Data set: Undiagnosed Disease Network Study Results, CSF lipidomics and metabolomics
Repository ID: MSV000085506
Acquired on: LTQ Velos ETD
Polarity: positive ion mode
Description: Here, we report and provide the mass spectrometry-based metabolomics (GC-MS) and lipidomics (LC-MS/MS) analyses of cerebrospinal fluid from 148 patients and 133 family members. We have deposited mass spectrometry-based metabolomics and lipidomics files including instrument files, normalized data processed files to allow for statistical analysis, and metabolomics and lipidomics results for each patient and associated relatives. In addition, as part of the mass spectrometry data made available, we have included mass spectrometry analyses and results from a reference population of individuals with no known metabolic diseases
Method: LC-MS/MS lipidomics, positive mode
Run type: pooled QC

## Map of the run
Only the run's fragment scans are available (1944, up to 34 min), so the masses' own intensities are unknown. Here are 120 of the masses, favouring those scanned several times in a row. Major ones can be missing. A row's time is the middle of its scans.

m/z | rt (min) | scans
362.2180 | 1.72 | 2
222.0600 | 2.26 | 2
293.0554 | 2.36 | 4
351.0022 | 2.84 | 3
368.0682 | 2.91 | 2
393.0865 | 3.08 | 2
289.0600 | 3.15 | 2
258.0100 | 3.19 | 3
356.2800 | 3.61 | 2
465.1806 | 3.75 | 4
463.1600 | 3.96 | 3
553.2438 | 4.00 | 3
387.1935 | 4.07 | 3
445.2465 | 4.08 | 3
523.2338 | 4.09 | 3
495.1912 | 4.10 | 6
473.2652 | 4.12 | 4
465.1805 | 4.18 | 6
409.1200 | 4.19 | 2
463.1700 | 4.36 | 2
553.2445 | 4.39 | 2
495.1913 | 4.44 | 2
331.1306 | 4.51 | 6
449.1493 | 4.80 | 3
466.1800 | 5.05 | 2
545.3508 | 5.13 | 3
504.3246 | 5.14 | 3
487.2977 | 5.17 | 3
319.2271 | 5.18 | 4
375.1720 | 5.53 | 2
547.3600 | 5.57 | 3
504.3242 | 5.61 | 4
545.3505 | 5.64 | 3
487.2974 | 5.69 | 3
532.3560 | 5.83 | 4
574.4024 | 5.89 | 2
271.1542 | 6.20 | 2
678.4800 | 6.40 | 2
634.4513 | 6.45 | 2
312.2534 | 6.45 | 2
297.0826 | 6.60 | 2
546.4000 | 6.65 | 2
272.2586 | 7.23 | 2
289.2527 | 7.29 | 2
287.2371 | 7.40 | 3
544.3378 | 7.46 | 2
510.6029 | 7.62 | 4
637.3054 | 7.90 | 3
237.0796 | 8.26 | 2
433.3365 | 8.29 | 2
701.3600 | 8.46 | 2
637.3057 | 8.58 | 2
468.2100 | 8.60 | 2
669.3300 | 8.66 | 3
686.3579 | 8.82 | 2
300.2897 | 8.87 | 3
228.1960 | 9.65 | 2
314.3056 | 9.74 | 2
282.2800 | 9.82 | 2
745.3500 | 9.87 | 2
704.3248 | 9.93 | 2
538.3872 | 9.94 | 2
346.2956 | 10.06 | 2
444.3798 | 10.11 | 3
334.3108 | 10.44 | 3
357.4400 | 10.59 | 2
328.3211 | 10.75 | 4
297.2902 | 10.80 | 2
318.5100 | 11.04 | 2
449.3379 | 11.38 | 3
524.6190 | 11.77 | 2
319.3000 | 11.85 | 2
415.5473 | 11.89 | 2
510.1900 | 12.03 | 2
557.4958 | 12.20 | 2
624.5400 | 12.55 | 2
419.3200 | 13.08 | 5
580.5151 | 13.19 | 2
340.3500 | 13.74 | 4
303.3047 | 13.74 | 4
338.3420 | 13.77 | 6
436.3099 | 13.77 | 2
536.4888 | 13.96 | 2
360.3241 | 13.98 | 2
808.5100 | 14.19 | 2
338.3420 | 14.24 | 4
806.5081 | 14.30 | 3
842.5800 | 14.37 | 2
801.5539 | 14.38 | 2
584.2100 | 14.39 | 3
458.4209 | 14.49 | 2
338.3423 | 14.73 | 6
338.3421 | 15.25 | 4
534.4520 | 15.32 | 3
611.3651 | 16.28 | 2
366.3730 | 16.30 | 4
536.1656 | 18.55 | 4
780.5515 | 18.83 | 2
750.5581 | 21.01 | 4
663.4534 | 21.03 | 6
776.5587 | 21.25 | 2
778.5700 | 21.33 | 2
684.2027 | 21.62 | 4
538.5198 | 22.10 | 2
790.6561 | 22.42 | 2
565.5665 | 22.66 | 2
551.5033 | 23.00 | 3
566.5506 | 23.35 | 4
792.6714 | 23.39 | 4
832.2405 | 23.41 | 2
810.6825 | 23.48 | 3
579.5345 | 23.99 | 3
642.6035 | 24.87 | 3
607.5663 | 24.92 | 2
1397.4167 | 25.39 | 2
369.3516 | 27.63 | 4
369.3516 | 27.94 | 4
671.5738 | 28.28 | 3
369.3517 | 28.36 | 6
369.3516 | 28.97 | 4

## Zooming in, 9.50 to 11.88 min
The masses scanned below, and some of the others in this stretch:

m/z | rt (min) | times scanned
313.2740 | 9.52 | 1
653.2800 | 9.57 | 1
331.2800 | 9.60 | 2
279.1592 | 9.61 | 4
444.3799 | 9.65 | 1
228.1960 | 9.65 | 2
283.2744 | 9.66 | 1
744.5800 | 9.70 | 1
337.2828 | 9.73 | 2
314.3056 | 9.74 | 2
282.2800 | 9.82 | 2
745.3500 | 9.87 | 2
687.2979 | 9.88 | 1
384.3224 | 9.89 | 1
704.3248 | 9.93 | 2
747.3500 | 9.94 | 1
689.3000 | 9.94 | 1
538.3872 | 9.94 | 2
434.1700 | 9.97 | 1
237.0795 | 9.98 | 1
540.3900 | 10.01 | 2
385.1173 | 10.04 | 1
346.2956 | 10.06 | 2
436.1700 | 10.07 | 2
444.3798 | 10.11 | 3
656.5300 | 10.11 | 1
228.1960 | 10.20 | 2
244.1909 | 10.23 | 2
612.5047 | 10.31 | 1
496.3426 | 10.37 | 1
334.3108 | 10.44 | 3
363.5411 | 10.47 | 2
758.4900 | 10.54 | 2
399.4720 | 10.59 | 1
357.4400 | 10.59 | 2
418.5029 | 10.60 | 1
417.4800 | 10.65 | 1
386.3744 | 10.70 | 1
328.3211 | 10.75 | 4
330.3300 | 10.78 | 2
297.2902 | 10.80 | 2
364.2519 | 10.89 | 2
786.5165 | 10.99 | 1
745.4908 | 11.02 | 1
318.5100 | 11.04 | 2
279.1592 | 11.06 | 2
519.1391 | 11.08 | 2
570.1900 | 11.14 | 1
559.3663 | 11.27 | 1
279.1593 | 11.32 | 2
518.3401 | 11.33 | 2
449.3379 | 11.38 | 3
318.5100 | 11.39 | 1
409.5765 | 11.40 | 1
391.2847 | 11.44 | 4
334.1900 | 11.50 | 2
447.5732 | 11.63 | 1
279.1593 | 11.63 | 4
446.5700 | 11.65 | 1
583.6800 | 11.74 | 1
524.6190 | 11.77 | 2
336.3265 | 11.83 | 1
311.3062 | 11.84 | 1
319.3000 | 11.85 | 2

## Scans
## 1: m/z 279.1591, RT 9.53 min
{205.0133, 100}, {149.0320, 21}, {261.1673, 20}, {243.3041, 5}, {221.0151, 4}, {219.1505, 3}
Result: Composition C16H23O4+; not identified further. This scan alone may not settle the call. Much of the strong signal is not assigned to this ion.

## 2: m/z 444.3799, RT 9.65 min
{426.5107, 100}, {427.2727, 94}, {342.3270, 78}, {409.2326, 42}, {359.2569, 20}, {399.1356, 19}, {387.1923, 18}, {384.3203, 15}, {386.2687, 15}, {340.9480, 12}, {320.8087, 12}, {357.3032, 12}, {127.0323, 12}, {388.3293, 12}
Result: Ion formula probably C24H50N3O4+. This scan alone may not settle the call. Much of the strong signal is not assigned to this ion.

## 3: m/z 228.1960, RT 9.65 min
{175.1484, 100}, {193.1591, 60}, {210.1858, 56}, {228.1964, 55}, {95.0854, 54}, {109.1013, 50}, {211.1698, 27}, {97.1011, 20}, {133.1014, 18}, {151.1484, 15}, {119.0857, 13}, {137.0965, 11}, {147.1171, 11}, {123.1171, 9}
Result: Peaks explained: 211.1698 C13H23O2+, 210.1858 C13H24NO+, 193.1591 C13H21O+, 175.1484 C13H19+, 109.1013 C8H13+, 95.0854 C7H11+. Composition C13H26NO2+; not identified further. Class: Fatty Acyls.

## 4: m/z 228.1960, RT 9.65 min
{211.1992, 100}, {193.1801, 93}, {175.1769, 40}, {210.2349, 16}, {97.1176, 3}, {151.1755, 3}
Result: Ion formula probably C13H26NO2+. Much of the strong signal is not assigned to this ion.

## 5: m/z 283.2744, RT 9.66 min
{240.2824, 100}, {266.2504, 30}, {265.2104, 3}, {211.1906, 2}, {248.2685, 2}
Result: Ion formula probably C17H35N2O+. This scan alone may not settle the call. Much of the strong signal is not assigned to this ion.

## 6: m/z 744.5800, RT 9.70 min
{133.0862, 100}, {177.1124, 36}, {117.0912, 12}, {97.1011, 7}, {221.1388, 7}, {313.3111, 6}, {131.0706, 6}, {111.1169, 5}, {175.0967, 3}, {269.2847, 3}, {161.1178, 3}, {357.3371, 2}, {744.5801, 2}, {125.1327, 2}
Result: Fragments: 313.3111 C20H41O2+, 221.1388 C10H21O5+, 177.1124 C8H17O4+, 133.0862 C6H13O3+, 117.0912 C6H13O2+, 97.1011 C7H13+. Tentatively CCCCCCCCCCCCCCCCOCCOCCOCCOCCOCCOCCOCCOCCOCCOCCOCCO or a related isomer (C38H78O12, [M+NH4]+). Class: Organooxygen compounds.

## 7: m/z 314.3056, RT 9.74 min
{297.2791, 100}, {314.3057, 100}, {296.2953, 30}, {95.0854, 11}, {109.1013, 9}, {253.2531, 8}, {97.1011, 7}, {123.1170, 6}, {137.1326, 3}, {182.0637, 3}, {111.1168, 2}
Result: Peaks explained: 297.2791 C19H37O2+, 296.2953 C19H38NO+, 253.2531 C17H33O+, 109.1013 C8H13+, 97.1011 C7H13+, 95.0854 C7H11+. Level 2: Heptadecanoyl Ethanolamide | C19H39NO2 | [M+H]+ | CCCCCCCCCCCCCCCCC(=O)NCCO The spectrum does not place double bonds or branches. Class: Organic nitrogen compounds > Organonitrogen compounds.

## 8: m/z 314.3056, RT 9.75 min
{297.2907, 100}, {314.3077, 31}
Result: Ion formula probably C19H40NO2+. Much of the strong signal is not assigned to this ion.

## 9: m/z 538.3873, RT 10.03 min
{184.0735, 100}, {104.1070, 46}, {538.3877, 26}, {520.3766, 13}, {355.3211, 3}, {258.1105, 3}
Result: Assigned ions: 184.0735 C5H15NO4P+, 104.1070 C5H14NO+. LPC 19:0, C27H56NO7P, [M+H]+; lysophosphatidylcholine by its class-specific fragments.

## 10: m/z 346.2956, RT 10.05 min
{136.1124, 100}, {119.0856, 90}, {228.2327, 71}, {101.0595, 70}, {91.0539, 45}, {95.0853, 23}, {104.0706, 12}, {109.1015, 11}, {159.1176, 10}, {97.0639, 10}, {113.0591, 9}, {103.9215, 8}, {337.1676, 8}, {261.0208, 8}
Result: Peaks explained: 228.2327 C14H30NO+, 136.1124 C9H14N+, 119.0856 C9H11+, 101.0595 C5H9O2+. Ion formula probably C19H40NO4+.

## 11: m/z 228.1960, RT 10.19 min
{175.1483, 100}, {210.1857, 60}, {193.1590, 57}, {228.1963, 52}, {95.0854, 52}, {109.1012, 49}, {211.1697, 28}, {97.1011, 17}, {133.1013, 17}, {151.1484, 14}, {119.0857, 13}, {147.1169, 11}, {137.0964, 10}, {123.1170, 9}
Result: Assigned product ions: 210.1857 C13H24NO+, 175.1483 C13H19+. Composition C13H26NO2+; not identified further. Class: Fatty Acyls.

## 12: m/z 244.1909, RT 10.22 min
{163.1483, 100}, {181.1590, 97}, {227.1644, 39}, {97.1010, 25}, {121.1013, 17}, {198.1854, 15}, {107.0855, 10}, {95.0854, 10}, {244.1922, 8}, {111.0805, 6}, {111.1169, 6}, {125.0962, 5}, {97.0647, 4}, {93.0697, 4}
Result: Fragment formulas: 227.1644 C13H23O3+, 181.1590 C12H21O+, 163.1483 C12H19+, 97.1010 C7H13+. Composition C13H26NO3+; not identified further.

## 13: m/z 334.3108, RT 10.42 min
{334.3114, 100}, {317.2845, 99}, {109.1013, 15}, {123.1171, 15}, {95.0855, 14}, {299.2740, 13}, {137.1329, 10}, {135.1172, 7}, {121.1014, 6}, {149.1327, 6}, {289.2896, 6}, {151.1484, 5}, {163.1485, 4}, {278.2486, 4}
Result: Assigned ions: 317.2845 C22H37O+, 299.2740 C22H35+, 137.1329 C10H17+, 123.1171 C9H15+, 109.1013 C8H13+, 95.0855 C7H11+. Composition C22H40NO+; not identified further.

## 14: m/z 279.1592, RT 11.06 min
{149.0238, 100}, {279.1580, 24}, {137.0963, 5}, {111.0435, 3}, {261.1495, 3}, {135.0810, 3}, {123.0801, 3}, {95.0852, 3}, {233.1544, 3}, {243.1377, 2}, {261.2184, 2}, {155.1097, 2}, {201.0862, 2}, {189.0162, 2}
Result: Assigned ions: 149.0238 C8H5O3+, 137.0963 C9H13O+. Tentatively Dibutyl phthalate, CCCCOC(=O)c1ccccc1C(=O)OCCCC or a related isomer (C16H22O4, [M+H]+). Class: Benzene and substituted derivatives.

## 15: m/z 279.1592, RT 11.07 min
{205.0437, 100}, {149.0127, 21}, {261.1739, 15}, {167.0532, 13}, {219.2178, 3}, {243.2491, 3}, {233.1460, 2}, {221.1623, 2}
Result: Composition C16H23O4+; not identified further. This scan alone may not settle the call. Much of the strong signal is not assigned to this ion.

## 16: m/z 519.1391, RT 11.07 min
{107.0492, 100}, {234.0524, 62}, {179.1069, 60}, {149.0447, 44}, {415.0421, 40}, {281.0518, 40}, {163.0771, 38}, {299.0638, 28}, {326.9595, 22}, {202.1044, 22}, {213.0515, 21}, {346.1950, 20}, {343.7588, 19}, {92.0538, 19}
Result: Low-mass fragments fit 149.0447 C5H9O5+, 107.0492 C7H7O+.

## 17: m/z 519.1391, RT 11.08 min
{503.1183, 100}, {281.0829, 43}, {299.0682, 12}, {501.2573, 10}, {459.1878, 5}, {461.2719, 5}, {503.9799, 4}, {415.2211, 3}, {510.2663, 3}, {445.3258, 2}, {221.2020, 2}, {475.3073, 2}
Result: Likely siloxane background ion. This scan alone may not settle the call.

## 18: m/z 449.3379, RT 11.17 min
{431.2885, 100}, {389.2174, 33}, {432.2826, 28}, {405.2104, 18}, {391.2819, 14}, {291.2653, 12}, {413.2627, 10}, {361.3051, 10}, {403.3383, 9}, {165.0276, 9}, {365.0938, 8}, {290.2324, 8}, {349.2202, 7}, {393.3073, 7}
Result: Ion formula probably C26H45N2O4+. This scan alone may not settle the call.

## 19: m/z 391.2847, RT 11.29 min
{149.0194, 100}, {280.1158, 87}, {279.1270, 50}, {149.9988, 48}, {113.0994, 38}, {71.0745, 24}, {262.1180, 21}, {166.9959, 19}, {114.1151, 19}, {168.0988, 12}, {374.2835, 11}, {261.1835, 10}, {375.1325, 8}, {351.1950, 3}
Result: Ion formula probably C24H39O4+. Much of the strong signal is not assigned to this ion.

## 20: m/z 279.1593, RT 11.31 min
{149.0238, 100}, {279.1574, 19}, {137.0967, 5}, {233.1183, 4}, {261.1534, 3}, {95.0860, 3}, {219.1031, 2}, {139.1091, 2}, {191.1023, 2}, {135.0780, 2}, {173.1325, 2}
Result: Assigned ions: 149.0238 C8H5O3+, 137.0967 C9H13O+. Tentatively Dibutyl phthalate, CCCCOC(=O)c1ccccc1C(=O)OCCCC or a related isomer (C16H22O4, [M+H]+). Class: Benzene and substituted derivatives.

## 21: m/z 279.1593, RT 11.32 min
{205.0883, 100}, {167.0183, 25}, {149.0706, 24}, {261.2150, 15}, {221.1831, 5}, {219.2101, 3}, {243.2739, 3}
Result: Composition C16H23O4+; not identified further. This scan alone may not settle the call. Much of the strong signal is not assigned to this ion.

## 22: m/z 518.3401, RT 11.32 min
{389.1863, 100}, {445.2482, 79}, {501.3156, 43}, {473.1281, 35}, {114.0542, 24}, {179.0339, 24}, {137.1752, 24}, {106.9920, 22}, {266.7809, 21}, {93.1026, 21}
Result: Ion formula probably C30H49NO4P+. Another ion of the same compound would help confirm this.

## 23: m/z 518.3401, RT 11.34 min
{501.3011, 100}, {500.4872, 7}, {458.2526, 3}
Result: Ion formula probably C30H49NO4P+. Another ion of the same compound would help confirm this.

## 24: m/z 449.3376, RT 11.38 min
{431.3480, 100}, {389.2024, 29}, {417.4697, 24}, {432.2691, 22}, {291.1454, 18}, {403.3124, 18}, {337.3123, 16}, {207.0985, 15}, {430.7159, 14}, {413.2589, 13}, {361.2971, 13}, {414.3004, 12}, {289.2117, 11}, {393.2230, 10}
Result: Mass differences fit H2O + NH3 to 414.3004. Ion formula probably C26H45N2O4+. This scan alone may not settle the call.

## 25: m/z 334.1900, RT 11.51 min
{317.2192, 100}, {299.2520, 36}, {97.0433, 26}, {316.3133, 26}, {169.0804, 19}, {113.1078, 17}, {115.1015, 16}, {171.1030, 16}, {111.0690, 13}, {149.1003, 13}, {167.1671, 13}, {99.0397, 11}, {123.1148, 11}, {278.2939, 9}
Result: Low-mass fragments fit 113.1078 C6H13N2+.

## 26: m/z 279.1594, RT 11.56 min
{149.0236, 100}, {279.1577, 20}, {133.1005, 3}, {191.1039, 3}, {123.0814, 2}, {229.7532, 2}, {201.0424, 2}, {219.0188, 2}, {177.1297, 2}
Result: C16H23O4+; most likely C16H22O4 as [M+H]+. No structure assigned. Class: Benzene and substituted derivatives.
Structure candidates for C16H22O4 [M+H]+, most likely first: Dibutyl phthalate, CCCCOC(=O)c1ccccc1C(=O)OCCCC 0.38 | Diisobutyl phthalate, CC(C)COC(=O)c1ccccc1C(=O)OCC(C)C 0.06 | Octyl hydrogen phthalate, CCCCCCCCOC(=O)c1ccccc1C(=O)O 0.04 | other 0.52

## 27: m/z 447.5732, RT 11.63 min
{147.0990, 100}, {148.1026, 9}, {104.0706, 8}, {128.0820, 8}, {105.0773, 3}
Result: Low-mass fragments fit 128.0820 C5H10N3O+, 104.0706 C4H10NO2+.

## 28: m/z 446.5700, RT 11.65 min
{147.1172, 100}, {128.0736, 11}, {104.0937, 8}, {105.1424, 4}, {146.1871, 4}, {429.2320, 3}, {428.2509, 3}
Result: Likely siloxane background ion. This scan alone may not settle the call.

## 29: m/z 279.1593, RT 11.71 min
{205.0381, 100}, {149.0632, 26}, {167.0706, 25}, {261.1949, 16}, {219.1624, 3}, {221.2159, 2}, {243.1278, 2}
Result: Composition C16H23O4+; not identified further. This scan alone may not settle the call. Much of the strong signal is not assigned to this ion.

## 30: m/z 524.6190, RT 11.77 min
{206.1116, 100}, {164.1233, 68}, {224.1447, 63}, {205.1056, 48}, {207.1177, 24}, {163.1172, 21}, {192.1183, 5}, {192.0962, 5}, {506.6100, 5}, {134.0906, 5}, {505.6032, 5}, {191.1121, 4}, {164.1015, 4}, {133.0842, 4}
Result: Likely inorganic or metal-containing ion. This scan alone may not settle the call.

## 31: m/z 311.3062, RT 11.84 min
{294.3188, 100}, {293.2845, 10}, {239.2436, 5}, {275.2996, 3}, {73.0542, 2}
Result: Composition C19H39N2O+; not identified further. This scan alone may not settle the call. Much of the strong signal is not assigned to this ion.

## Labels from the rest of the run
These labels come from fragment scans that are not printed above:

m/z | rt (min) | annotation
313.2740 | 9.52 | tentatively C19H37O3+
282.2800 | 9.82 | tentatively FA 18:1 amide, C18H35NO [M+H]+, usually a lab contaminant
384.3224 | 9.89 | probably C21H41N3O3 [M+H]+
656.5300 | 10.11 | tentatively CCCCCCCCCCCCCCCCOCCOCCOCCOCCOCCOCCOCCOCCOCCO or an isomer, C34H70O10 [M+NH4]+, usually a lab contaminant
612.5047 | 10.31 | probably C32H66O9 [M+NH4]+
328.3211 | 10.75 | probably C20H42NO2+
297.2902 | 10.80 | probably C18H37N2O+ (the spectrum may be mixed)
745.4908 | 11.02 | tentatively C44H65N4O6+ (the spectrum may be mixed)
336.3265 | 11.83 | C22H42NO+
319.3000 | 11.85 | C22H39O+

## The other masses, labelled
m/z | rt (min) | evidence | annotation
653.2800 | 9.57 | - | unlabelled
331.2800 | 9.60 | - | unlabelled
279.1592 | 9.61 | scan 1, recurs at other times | probably C16H23O4+ (the spectrum may be mixed) (perhaps background, or a peak's tail)
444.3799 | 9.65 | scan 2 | tentatively C24H50N3O4+ (the spectrum may be mixed)
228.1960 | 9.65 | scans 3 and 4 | C13H26NO2+
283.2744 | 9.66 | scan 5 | tentatively C17H35N2O+ (the spectrum may be mixed)
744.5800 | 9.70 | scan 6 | tentatively CCCCCCCCCCCCCCCCOCCOCCOCCOCCOCCOCCOCCOCCOCCOCCOCCO or an isomer, C38H78O12 [M+NH4]+, usually a lab contaminant
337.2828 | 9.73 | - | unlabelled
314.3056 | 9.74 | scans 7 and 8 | putatively Heptadecanoyl Ethanolamide or an isomer, C19H39NO2 [M+H]+
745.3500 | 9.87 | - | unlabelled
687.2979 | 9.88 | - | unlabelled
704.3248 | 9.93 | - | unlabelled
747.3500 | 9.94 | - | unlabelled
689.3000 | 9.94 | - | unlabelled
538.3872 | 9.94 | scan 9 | LPC 19:0, C27H56NO7P [M+H]+
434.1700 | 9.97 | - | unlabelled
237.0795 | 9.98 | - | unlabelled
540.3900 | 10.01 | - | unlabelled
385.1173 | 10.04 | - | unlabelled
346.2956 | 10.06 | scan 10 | tentatively C19H40NO4+
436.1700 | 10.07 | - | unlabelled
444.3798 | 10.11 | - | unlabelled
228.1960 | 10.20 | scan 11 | C13H26NO2+
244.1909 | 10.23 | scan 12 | C13H26NO3+
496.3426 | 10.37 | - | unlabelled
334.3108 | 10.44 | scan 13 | C22H40NO+
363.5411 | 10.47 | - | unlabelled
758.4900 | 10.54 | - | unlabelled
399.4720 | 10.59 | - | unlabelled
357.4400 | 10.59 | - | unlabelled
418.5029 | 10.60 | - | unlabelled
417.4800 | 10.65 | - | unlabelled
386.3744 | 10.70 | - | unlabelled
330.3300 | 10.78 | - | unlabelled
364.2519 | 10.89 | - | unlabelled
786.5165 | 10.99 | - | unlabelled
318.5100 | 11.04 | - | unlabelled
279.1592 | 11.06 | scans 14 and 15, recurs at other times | tentatively Dibutyl phthalate or an isomer, C16H22O4 [M+H]+, usually a lab contaminant (perhaps background, or a peak's tail)
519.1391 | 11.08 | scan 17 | probably a siloxane background ion
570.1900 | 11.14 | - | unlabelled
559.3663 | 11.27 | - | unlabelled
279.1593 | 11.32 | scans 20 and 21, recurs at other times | tentatively Dibutyl phthalate or an isomer, C16H22O4 [M+H]+, usually a lab contaminant (perhaps background, or a peak's tail)
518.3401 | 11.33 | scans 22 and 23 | tentatively C30H49NO4P+
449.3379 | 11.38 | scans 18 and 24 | tentatively C26H45N2O4+
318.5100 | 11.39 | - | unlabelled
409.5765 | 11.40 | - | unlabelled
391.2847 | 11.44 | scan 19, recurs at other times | tentatively C24H39O4+ (the spectrum may be mixed) (perhaps background, or a peak's tail)
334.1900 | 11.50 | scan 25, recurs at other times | unlabelled (perhaps background, or a peak's tail)
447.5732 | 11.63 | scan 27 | unlabelled
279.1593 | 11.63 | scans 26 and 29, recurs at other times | probably C16H22O4 [M+H]+ (perhaps background, or a peak's tail)
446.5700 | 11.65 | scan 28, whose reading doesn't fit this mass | unlabelled
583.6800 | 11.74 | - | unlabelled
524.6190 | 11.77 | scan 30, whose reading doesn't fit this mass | unlabelled
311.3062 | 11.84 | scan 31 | probably C19H39N2O+ (the spectrum may be mixed)